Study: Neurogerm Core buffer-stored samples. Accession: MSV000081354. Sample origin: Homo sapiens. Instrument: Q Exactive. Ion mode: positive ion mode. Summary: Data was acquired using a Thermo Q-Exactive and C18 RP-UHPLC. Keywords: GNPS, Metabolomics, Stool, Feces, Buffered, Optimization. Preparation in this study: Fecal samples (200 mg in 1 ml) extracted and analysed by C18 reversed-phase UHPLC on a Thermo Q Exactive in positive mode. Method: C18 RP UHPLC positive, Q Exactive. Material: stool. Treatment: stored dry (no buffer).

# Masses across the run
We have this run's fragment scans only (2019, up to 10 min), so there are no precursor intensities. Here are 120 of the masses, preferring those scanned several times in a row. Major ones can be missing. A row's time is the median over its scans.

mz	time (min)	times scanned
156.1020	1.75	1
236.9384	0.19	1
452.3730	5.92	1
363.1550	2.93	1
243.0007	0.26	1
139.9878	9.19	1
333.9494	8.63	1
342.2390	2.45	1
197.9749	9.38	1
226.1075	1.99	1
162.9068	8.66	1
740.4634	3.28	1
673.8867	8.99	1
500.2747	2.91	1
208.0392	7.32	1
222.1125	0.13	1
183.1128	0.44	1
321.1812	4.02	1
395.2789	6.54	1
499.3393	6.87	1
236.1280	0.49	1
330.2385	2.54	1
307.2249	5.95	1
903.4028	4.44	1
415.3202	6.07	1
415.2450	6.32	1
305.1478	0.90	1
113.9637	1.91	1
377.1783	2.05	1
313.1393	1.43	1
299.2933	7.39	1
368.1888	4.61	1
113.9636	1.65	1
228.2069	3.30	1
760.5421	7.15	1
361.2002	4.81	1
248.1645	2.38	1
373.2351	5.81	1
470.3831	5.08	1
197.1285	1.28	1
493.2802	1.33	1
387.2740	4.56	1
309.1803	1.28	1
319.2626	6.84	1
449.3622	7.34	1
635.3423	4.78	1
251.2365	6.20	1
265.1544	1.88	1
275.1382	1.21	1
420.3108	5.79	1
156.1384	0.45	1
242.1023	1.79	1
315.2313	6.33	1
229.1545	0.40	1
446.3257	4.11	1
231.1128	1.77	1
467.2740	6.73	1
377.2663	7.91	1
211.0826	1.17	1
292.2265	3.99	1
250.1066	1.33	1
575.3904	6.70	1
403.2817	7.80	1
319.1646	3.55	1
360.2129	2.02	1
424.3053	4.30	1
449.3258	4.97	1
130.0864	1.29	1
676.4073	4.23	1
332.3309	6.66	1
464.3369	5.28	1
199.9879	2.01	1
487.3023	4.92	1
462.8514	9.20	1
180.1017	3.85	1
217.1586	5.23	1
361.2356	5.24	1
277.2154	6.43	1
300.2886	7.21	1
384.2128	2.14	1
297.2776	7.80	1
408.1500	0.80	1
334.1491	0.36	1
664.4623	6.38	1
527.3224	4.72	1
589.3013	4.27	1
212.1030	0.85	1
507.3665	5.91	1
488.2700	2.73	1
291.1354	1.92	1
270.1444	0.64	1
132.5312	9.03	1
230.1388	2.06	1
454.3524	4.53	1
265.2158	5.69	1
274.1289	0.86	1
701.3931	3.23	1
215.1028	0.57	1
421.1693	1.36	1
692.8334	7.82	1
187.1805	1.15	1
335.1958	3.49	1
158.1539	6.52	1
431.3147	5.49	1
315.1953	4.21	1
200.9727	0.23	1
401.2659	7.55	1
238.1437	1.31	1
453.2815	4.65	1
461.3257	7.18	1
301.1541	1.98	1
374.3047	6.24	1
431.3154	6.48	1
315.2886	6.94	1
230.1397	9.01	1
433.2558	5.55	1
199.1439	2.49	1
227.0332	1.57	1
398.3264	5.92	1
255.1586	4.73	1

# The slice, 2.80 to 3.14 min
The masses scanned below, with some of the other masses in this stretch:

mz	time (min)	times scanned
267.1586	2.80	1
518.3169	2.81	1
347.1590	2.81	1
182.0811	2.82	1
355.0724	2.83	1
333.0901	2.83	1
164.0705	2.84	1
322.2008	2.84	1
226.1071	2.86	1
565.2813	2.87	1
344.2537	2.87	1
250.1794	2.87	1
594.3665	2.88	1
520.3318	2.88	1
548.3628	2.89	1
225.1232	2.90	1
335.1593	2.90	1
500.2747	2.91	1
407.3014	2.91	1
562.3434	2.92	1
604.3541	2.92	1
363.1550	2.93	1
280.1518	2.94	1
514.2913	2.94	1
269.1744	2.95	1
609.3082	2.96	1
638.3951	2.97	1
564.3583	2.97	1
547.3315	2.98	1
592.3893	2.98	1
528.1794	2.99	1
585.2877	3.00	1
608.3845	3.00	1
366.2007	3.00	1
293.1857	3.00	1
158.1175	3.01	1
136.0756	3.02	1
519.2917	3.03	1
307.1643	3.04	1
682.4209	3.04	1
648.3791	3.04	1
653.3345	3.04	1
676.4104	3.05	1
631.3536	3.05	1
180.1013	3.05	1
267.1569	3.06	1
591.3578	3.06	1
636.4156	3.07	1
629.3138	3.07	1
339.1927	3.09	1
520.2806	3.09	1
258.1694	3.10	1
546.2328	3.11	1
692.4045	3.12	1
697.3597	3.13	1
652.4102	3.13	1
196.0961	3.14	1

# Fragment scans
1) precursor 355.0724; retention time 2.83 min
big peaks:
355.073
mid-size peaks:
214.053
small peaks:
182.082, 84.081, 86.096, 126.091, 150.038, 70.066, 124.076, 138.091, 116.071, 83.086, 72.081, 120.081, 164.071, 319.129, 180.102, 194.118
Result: Likely formula C16H16N2O4S ([M+Na]+, ion C16H16N2NaO4S+). Estimated probability 0.93. Likely class: Thioethers. Another ion of the same compound would help confirm this.
Fragment ions:
355.073 C16H16N2NaO4S+ precursor
214.053 C9H12NO3S+
182.082 C9H12NO3+
180.102 C10H14NO2+
164.071 C9H10NO2+
150.038 C8H8NS+
138.091 C8H12NO+
126.091 C7H12NO+
124.076 C7H10NO+
120.081 C8H10N+
116.071 C5H10NO2+
84.081 C5H10N+
83.086 C6H11+
72.081 C4H10N+
70.066 C4H8N+

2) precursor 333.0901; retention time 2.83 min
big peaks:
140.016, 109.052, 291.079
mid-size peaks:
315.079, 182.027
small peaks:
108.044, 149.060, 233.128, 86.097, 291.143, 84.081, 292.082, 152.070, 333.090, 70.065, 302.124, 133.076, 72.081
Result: Comes out with scan 1, and the two masses fit one molecule, C16H16N2O4S, as [M+Na]+ there and [M+H]+ here. That would make the ion C16H17N2O4S+.
Fragment ions:
333.090 C16H17N2O4S+ precursor
315.079 C16H15N2O3S+ (H2O lost)
291.079 C14H15N2O3S+ (C2H2O lost)
233.128 C13H17N2O2+ (C3O2S lost)
182.027 C8H8NO2S+
152.070 C8H10NO2+
149.060 C9H9O2+
140.016 C6H6NOS+
109.052 C6H7NO+•
108.044 C6H6NO+
84.081 C5H10N+
70.065 C4H8N+

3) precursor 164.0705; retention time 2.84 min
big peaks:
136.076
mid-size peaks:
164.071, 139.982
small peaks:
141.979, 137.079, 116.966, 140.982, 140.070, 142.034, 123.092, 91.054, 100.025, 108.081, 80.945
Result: Ion formula C9H10NO2+; adduct and structure open. Another ion of the same compound would help confirm this. Estimated probability 0.97.
Fragment ions:
164.071 C9H10NO2+ precursor
136.076 C8H10NO+ (CO lost)

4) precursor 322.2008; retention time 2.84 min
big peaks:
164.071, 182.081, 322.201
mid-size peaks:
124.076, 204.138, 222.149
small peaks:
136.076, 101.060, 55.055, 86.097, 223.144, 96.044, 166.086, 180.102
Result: Ion formula C18H28NO4+; adduct and structure open. Estimated probability 1.00.
Fragment ions:
322.201 C18H28NO4+ precursor
222.149 C13H20NO2+
204.138 C13H18NO+
182.081 C9H12NO3+
164.071 C9H10NO2+
136.076 C8H10NO+
124.076 C7H10NO+
101.060 C5H9O2+
55.055 C4H7+

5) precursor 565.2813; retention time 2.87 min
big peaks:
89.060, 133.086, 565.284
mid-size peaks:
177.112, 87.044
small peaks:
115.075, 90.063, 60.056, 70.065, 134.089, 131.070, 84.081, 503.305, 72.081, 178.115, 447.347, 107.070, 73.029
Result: Likely formula C24H46O13 ([M+Na]+, ion C24H46NaO13+). Another ion of the same compound would help confirm this. Estimated probability 0.91.
Fragment ions:
565.284 C24H46NaO13+ precursor
177.112 C8H17O4+
133.086 C6H13O3+
115.075 C6H11O2+
89.060 C4H9O2+
87.044 C4H7O2+

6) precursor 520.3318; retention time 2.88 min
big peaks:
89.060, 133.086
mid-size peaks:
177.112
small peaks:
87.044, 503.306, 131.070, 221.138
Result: [M+NH4]+ of undecaethylene glycol (C22H46O12); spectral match. OCCOCCOCCOCCOCCOCCOCCOCCOCCOCCOCCO A positional isomer or stereoisomer could give the same spectrum. Compound class: Organooxygen compounds.
Fragment ions:
503.306 C22H47O12+ (NH3 lost)
221.138 C10H21O5+ (*CCOCCOCCOCCOCCO)
177.112 C8H17O4+ (*CCOCCOCCOCCO)
133.086 C6H13O3+ (*CCOCCOCCO)
131.070 C6H11O3+
89.060 C4H9O2+ (*CCOCCO)
87.044 C4H7O2+

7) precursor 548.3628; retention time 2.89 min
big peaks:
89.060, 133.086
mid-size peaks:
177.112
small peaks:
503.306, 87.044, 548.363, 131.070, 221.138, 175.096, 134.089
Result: Likely formula C24H50O12 ([M+NH4]+, ion C24H54NO12+). Estimated probability 0.95. Likely class: Organooxygen compounds.
Possible structures for C24H50O12 [M+NH4]+ (probability):
13% CCOCCOCCOCCOCCOCCOCCOCCOCCOCCOCCOCCO (in silico)
87% other
Fragment ions:
548.363 C24H54NO12+ precursor
503.306 C22H47O12+ (C2H7N lost)
177.112 C8H17O4+
133.086 C6H13O3+
89.060 C4H9O2+
87.044 C4H7O2+

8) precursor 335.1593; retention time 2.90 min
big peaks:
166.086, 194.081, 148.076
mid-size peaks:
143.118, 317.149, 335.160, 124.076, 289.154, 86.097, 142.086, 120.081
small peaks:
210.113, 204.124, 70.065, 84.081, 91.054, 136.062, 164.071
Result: Likely formula C17H22N2O5 ([M+H]+, ion C17H23N2O5+). Estimated probability 0.74.
Fragment ions:
335.160 C17H23N2O5+ precursor
317.149 C17H21N2O4+ (H2O lost)
289.154 C16H21N2O3+ (CH2O2 lost)
210.113 C11H16NO3+
194.081 C10H12NO3+
166.086 C9H12NO2+
164.071 C9H10NO2+
148.076 C9H10NO+
143.118 C7H15N2O+
142.086 C7H12NO2+
124.076 C7H10NO+
120.081 C8H10N+
91.054 C7H7+
86.097 C5H12N+
84.081 C5H10N+
70.065 C4H8N+

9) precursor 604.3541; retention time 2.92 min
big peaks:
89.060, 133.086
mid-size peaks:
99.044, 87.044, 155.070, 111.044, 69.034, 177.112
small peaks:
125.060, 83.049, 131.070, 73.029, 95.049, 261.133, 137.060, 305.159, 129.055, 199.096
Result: Likely formula C26H50O14 ([M+NH4]+, ion C26H54NO14+). Estimated probability 0.96.
Fragment ions:
305.159 C14H25O7+
261.133 C12H21O6+
177.112 C8H17O4+
155.070 C8H11O3+
137.060 C8H9O2+
133.086 C6H13O3+
131.070 C6H11O3+
129.055 C6H9O3+
125.060 C7H9O2+
111.044 C6H7O2+
99.044 C5H7O2+
95.049 C6H7O+
89.060 C4H9O2+
87.044 C4H7O2+
83.049 C5H7O+
73.029 C3H5O2+
69.034 C4H5O+

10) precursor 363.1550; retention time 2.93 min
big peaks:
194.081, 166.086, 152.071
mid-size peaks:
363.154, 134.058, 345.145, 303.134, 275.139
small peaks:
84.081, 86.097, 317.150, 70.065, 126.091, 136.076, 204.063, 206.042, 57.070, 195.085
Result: Likely formula C18H22N2O6 ([M+H]+, ion C18H23N2O6+). Estimated probability 0.79.
Fragment ions:
363.154 C18H23N2O6+ precursor
345.145 C18H21N2O5+ (H2O lost)
317.150 C17H21N2O4+ (CH2O2 lost)
303.134 C16H19N2O4+ (C2H4O2 lost)
275.139 C15H19N2O3+ (C3H4O3 lost)
194.081 C10H12NO3+
166.086 C9H12NO2+
152.071 C8H10NO2+
136.076 C8H10NO+
126.091 C7H12NO+
86.097 C5H12N+
84.081 C5H10N+
70.065 C4H8N+
57.070 C4H9+

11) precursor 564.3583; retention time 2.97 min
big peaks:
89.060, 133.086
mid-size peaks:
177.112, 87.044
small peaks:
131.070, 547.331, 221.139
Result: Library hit: dodecaethylene glycol; C24H50O13; [M+NH4]+; OCCOCCOCCOCCOCCOCCOCCOCCOCCOCCOCCOCCO. Class: Organooxygen compounds.
Fragment ions:
547.331 C24H51O13+ (NH3 lost)
221.139 C10H21O5+ (*CCOCCOCCOCCOCCO)
177.112 C8H17O4+ (*CCOCCOCCOCCO)
133.086 C6H13O3+ (*CCOCCOCCO)
131.070 C6H11O3+
89.060 C4H9O2+ (*CCOCCO)
87.044 C4H7O2+

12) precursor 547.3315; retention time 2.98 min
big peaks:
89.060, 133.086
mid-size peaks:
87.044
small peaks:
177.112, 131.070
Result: Appears at about the same time as scan 11, and the two masses fit one molecule, C24H50O13, as [M+NH4]+ there and [M+H]+ here. Likely dodecaethylene glycol, OCCOCCOCCOCCOCCOCCOCCOCCOCCOCCOCCOCCO (C24H50O13, [M+H]+). Estimated probability 0.84. Likely class: Organooxygen compounds.
Possible structures for C24H50O13 [M+H]+ (probability):
84% dodecaethylene glycol, OCCOCCOCCOCCOCCOCCOCCOCCOCCOCCOCCOCCO
16% other
Fragment ions:
177.112 C8H17O4+ (*CCOCCOCCOCCO)
133.086 C6H13O3+ (*CCOCCOCCO)
89.060 C4H9O2+ (*CCOCCO)
87.044 C4H7O2+

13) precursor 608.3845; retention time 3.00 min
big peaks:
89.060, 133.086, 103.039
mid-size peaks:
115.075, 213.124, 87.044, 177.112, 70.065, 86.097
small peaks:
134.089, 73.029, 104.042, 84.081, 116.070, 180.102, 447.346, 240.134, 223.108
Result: C26H54O14, seen as [M+NH4]+; assigned to HO-PEG13-OH, OCCOCCOCCOCCOCCOCCOCCOCCOCCOCCOCCOCCOCCO. Estimated probability 1.00. Likely class: Organooxygen compounds.
Possible structures for C26H54O14 [M+NH4]+ (probability):
100% HO-PEG13-OH, OCCOCCOCCOCCOCCOCCOCCOCCOCCOCCOCCOCCOCCO
0% other
Fragment ions:
180.102 C10H14NO2+
177.112 C8H17O4+ (*CCOCCOCCOCCO)
133.086 C6H13O3+ (*CCOCCOCCO)
115.075 C6H11O2+
103.039 C4H7O3+
89.060 C4H9O2+ (*CCOCCO)
87.044 C4H7O2+
73.029 C3H5O2+

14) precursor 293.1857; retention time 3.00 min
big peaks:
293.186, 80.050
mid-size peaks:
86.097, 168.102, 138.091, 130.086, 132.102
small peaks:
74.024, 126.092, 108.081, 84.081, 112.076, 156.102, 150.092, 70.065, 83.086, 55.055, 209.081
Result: Ion formula C16H25N2O3+; adduct and structure open. Estimated probability 0.99. Likely class: Carboxylic acids and derivatives.
Fragment ions:
293.186 C16H25N2O3+ precursor
168.102 C9H14NO2+
156.102 C8H14NO2+
150.092 C9H12NO+
138.091 C8H12NO+
132.102 C6H14NO2+
130.086 C6H12NO2+
126.092 C7H12NO+
112.076 C6H10NO+
108.081 C7H10N+
86.097 C5H12N+
84.081 C5H10N+
83.086 C6H11+
80.050 C5H6N+
74.024 C2H4NO2+
70.065 C4H8N+
55.055 C4H7+

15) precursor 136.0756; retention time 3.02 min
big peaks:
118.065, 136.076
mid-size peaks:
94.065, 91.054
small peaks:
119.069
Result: Ion formula C8H10NO+; adduct and structure open. Estimated probability 1.00.
Fragment ions:
136.076 C8H10NO+ precursor
118.065 C8H8N+ (H2O lost)
94.065 C6H8N+ (C2H2O lost)
91.054 C7H7+ (CH3NO lost)

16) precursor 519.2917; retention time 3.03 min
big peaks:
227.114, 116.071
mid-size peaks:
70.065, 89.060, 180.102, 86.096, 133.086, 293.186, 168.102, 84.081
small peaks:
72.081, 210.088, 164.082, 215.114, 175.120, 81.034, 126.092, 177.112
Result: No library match. Formula: undetermined. Fragments with one fitting formula: 126.092 C7H12NO+, 116.071 C5H10NO2+, 89.060 C4H9O2+, 86.096 C5H12N+, 84.081 C5H10N+, 81.034 C5H5O+, 72.081 C4H10N+, 70.065 C4H8N+.

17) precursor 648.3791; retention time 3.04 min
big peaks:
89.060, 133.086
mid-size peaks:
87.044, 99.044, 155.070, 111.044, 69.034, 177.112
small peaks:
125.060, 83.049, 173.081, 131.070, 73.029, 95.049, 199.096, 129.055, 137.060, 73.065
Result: Likely formula C28H54O15 ([M+NH4]+, ion C28H58NO15+). Estimated probability 0.97.
Possible structures for C28H54O15 [M+NH4]+ (probability):
14% OCCOCCOCCOCCOCCOCCOC1COC2C(OCCOCCOCCOCCOCCO)COC12 (in silico)
86% other
Fragment ions:
177.112 C8H17O4+
173.081 C8H13O4+
155.070 C8H11O3+
133.086 C6H13O3+
131.070 C6H11O3+
125.060 C7H9O2+
111.044 C6H7O2+
99.044 C5H7O2+
89.060 C4H9O2+
87.044 C4H7O2+
83.049 C5H7O+
73.029 C3H5O2+
69.034 C4H5O+

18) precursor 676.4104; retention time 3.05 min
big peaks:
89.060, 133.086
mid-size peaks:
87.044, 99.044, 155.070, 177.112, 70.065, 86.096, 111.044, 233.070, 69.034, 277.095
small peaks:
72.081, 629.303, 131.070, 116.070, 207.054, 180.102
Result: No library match. Formula: undetermined. Fragments with one fitting formula: 131.070 C6H11O3+, 116.070 C5H10NO2+, 89.060 C4H9O2+, 87.044 C4H7O2+, 86.096 C5H12N+, 72.081 C4H10N+, 70.065 C4H8N+, 69.034 C4H5O+.

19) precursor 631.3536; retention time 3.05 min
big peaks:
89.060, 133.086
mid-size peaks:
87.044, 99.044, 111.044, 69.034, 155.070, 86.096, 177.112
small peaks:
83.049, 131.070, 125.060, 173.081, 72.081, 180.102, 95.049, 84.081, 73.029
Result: Elutes with scan 17, and the two masses fit one molecule, C28H54O15, as [M+NH4]+ there and [M+H]+ here. From this scan alone: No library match. Formula: undetermined. Fragments with one fitting formula: 125.060 C7H9O2+, 89.060 C4H9O2+, 87.044 C4H7O2+, 86.096 C5H12N+, 83.049 C5H7O+, 72.081 C4H10N+, 69.034 C4H5O+.

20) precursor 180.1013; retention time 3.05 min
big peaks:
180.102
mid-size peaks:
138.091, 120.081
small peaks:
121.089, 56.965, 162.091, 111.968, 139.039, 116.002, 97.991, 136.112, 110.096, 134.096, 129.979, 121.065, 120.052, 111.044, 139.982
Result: Ion formula C10H14NO2+; adduct and structure open. Possibly formed in the source. Estimated probability 0.99.
Fragment ions:
180.102 C10H14NO2+ precursor
162.091 C10H12NO+ (H2O lost)
138.091 C8H12NO+ (C2H2O lost)
136.112 C9H14N+ (CO2 lost)
134.096 C9H12N+ (CH2O2 lost)
121.089 C8H11N+•
121.065 C8H9O+ (C2H5NO lost)
120.081 C8H10N+ (C2H4O2 lost)
111.044 C6H7O2+ (C4H7N lost)
110.096 C7H12N+ (C3H2O2 lost)

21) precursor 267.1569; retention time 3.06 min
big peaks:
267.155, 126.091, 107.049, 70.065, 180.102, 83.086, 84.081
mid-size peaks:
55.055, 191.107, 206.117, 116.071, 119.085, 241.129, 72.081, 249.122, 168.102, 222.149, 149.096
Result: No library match. Formula: undetermined. Fragments with one fitting formula: 119.085 C9H11+, 116.071 C5H10NO2+, 84.081 C5H10N+, 83.086 C6H11+, 72.081 C4H10N+, 70.065 C4H8N+, 55.055 C4H7+.

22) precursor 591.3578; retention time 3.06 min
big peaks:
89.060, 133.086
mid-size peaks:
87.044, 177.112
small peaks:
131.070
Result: Comes out with scan 13, and together they fit one molecule, C26H54O14, as [M+NH4]+ there and [M+H]+ here. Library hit: HO-PEG13-OH; C26H54O14; [M+H]+; OCCOCCOCCOCCOCCOCCOCCOCCOCCOCCOCCOCCOCCO.
Fragment ions:
177.112 C8H17O4+ (*CCOCCOCCOCCO)
133.086 C6H13O3+ (*CCOCCOCCO)
131.070 C6H11O3+
89.060 C4H9O2+ (*CCOCCO)
87.044 C4H7O2+

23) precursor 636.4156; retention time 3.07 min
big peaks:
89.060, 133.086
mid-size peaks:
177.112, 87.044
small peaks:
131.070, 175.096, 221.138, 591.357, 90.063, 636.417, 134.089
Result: Likely formula C28H58O14 ([M+NH4]+, ion C28H62NO14+). Estimated probability 0.94. Likely class: Organooxygen compounds.
Possible structures for C28H58O14 [M+NH4]+ (probability):
19% CCOCCOCCOCCOCCOCCOCCOCCOCCOCCOCCOCCOCCOCCO
13% OCCOCCOCCOCCOCCOCCOCCCCOCCOCCOCCOCCOCCOCCO (in silico)
68% other
Fragment ions:
636.417 C28H62NO14+ precursor
177.112 C8H17O4+
133.086 C6H13O3+
131.070 C6H11O3+
89.060 C4H9O2+
87.044 C4H7O2+

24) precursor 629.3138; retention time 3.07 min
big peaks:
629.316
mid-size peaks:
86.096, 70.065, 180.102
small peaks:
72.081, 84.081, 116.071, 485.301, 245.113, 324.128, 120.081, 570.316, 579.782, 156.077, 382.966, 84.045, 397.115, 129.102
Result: Comes out with scan 13, and together they fit one molecule, C26H54O14, as [M+NH4]+ there and [M+K]+ here. From this scan alone: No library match. Formula: undetermined. Fragments with one fitting formula: 120.081 C8H10N+, 116.071 C5H10NO2+, 86.096 C5H12N+, 84.081 C5H10N+, 84.045 C4H6NO+, 72.081 C4H10N+, 70.065 C4H8N+.

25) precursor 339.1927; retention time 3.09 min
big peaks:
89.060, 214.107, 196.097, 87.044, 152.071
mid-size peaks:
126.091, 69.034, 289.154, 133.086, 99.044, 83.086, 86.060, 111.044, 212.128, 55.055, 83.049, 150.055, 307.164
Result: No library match. Formula: undetermined. Fragments with one fitting formula: 89.060 C4H9O2+, 87.044 C4H7O2+, 86.060 C4H8NO+, 83.086 C6H11+, 83.049 C5H7O+, 69.034 C4H5O+, 55.055 C4H7+.

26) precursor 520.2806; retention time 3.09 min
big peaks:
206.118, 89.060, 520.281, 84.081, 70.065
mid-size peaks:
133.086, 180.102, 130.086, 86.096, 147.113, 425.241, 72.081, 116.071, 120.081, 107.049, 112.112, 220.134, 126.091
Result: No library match. Formula: undetermined. Fragments with one fitting formula: 147.113 C6H15N2O2+, 120.081 C8H10N+, 116.071 C5H10NO2+, 112.112 C7H14N+, 89.060 C4H9O2+, 86.096 C5H12N+, 84.081 C5H10N+, 72.081 C4H10N+, 70.065 C4H8N+.

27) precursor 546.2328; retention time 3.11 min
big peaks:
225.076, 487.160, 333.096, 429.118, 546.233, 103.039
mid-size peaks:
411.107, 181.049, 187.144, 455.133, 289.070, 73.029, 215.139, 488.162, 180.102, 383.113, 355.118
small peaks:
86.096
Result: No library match. Formula: undetermined. Mass differences fit C3H9N to 487.160. Fragments with one fitting formula: 103.039 C4H7O3+, 86.096 C5H12N+, 73.029 C3H5O2+.

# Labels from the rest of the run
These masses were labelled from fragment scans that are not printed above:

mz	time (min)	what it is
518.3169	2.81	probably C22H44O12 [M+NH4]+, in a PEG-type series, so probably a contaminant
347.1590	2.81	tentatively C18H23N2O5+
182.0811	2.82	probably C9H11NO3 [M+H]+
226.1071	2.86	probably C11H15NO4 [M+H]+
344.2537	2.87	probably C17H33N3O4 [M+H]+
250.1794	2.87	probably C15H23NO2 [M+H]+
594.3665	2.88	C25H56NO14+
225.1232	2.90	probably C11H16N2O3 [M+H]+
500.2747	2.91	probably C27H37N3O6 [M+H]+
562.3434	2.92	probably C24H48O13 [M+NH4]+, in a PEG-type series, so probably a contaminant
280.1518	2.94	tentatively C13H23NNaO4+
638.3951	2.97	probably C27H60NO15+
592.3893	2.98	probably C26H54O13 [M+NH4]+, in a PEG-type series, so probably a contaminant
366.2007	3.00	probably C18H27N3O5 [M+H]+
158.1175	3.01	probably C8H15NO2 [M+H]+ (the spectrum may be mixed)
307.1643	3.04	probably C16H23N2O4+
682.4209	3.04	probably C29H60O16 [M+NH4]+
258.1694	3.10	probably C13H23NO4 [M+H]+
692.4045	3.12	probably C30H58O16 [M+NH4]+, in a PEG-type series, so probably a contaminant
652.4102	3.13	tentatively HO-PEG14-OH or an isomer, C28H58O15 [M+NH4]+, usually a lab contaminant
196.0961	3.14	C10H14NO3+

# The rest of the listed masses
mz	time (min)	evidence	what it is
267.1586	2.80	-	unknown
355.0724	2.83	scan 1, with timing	probably [M+Na]+ of the molecule that gives 333.0901 (C16H16N2O4S)
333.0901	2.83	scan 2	probably C16H16N2O4S [M+H]+
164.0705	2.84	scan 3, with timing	probably [M+H-H2O]+ of the molecule that gives 182.0811 (C9H11NO3)
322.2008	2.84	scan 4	C18H28NO4+
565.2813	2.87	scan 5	probably C24H46O13 [M+Na]+, in a PEG-type series, so probably a contaminant
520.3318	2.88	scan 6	putatively undecaethylene glycol, C22H46O12 [M+NH4]+, usually a lab contaminant
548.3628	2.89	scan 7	probably C24H50O12 [M+NH4]+, in a PEG-type series, so probably a contaminant
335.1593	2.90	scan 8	probably C17H22N2O5 [M+H]+
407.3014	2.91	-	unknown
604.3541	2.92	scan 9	probably C26H50O14 [M+NH4]+, in a PEG-type series, so probably a contaminant
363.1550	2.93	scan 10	probably C18H22N2O6 [M+H]+
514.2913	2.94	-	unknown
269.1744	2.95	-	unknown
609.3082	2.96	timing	probably [M+Na]+ of the molecule that gives 604.3541 (C26H50O14), in a PEG-type series, so probably a contaminant
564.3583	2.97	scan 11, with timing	probably [M+NH4]+ of the molecule that gives 547.3315 (likely dodecaethylene glycol), usually a lab contaminant
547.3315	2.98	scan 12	likely dodecaethylene glycol, C24H50O13 [M+H]+, usually a lab contaminant
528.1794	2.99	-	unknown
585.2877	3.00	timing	probably [M+K]+ of the molecule that gives 547.3315 (likely dodecaethylene glycol), usually a lab contaminant
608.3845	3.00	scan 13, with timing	probably [M+NH4]+ of the molecule that gives 591.3578 (putatively HO-PEG13-OH), usually a lab contaminant
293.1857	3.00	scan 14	C16H25N2O3+
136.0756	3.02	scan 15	C8H10NO+
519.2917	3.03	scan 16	unknown
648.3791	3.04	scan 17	probably C28H54O15 [M+NH4]+, in a PEG-type series, so probably a contaminant
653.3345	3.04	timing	probably [M+Na]+ of the molecule that gives 648.3791 (C28H54O15), in a PEG-type series, so probably a contaminant
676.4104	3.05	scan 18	unknown
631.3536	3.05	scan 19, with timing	probably [M+H]+ of the molecule that gives 648.3791 (C28H54O15), in a PEG-type series, so probably a contaminant
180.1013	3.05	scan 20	C10H14NO2+
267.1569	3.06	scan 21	unknown
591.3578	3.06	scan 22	putatively HO-PEG13-OH, C26H54O14 [M+H]+, usually a lab contaminant
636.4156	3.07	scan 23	probably C28H58O14 [M+NH4]+, in a PEG-type series, so probably a contaminant
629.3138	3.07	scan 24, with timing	probably [M+K]+ of the molecule that gives 591.3578 (putatively HO-PEG13-OH), usually a lab contaminant
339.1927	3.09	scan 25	unknown
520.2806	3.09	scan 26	unknown
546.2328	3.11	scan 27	unknown
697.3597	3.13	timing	probably [M+Na]+ of the molecule that gives 692.4045 (C30H58O16), in a PEG-type series, so probably a contaminant

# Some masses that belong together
- At 2.82 min, 2 masses probably come from one molecule, C9H11NO3: 182.0811 [M+H]+ and 164.0705 [M+H-H2O]+.
- At 2.83 min, 2 masses probably come from one molecule, C16H16N2O4S: 333.0901 [M+H]+ and 355.0724 [M+Na]+.
- At 2.92 min, 2 masses probably come from one molecule, C26H50O14, in a PEG-type series, so probably a contaminant: 604.3541 [M+NH4]+ and 609.3082 [M+Na]+.
- At 2.98 min, 3 masses probably come from one molecule, likely dodecaethylene glycol (C24H50O13), usually a lab contaminant: 547.3315 [M+H]+, 564.3583 [M+NH4]+ and 585.2877 [M+K]+.
- At 3.04 min, 3 masses probably come from one molecule, C28H54O15, in a PEG-type series, so probably a contaminant: 648.3791 [M+NH4]+, 631.3536 [M+H]+ and 653.3345 [M+Na]+.
- At 3.06 min, 3 masses probably come from one molecule, putatively HO-PEG13-OH (C26H54O14), usually a lab contaminant: 591.3578 [M+H]+, 608.3845 [M+NH4]+ and 629.3138 [M+K]+.
- At 3.12 min, 2 masses probably come from one molecule, C30H58O16, in a PEG-type series, so probably a contaminant: 692.4045 [M+NH4]+ and 697.3597 [M+Na]+.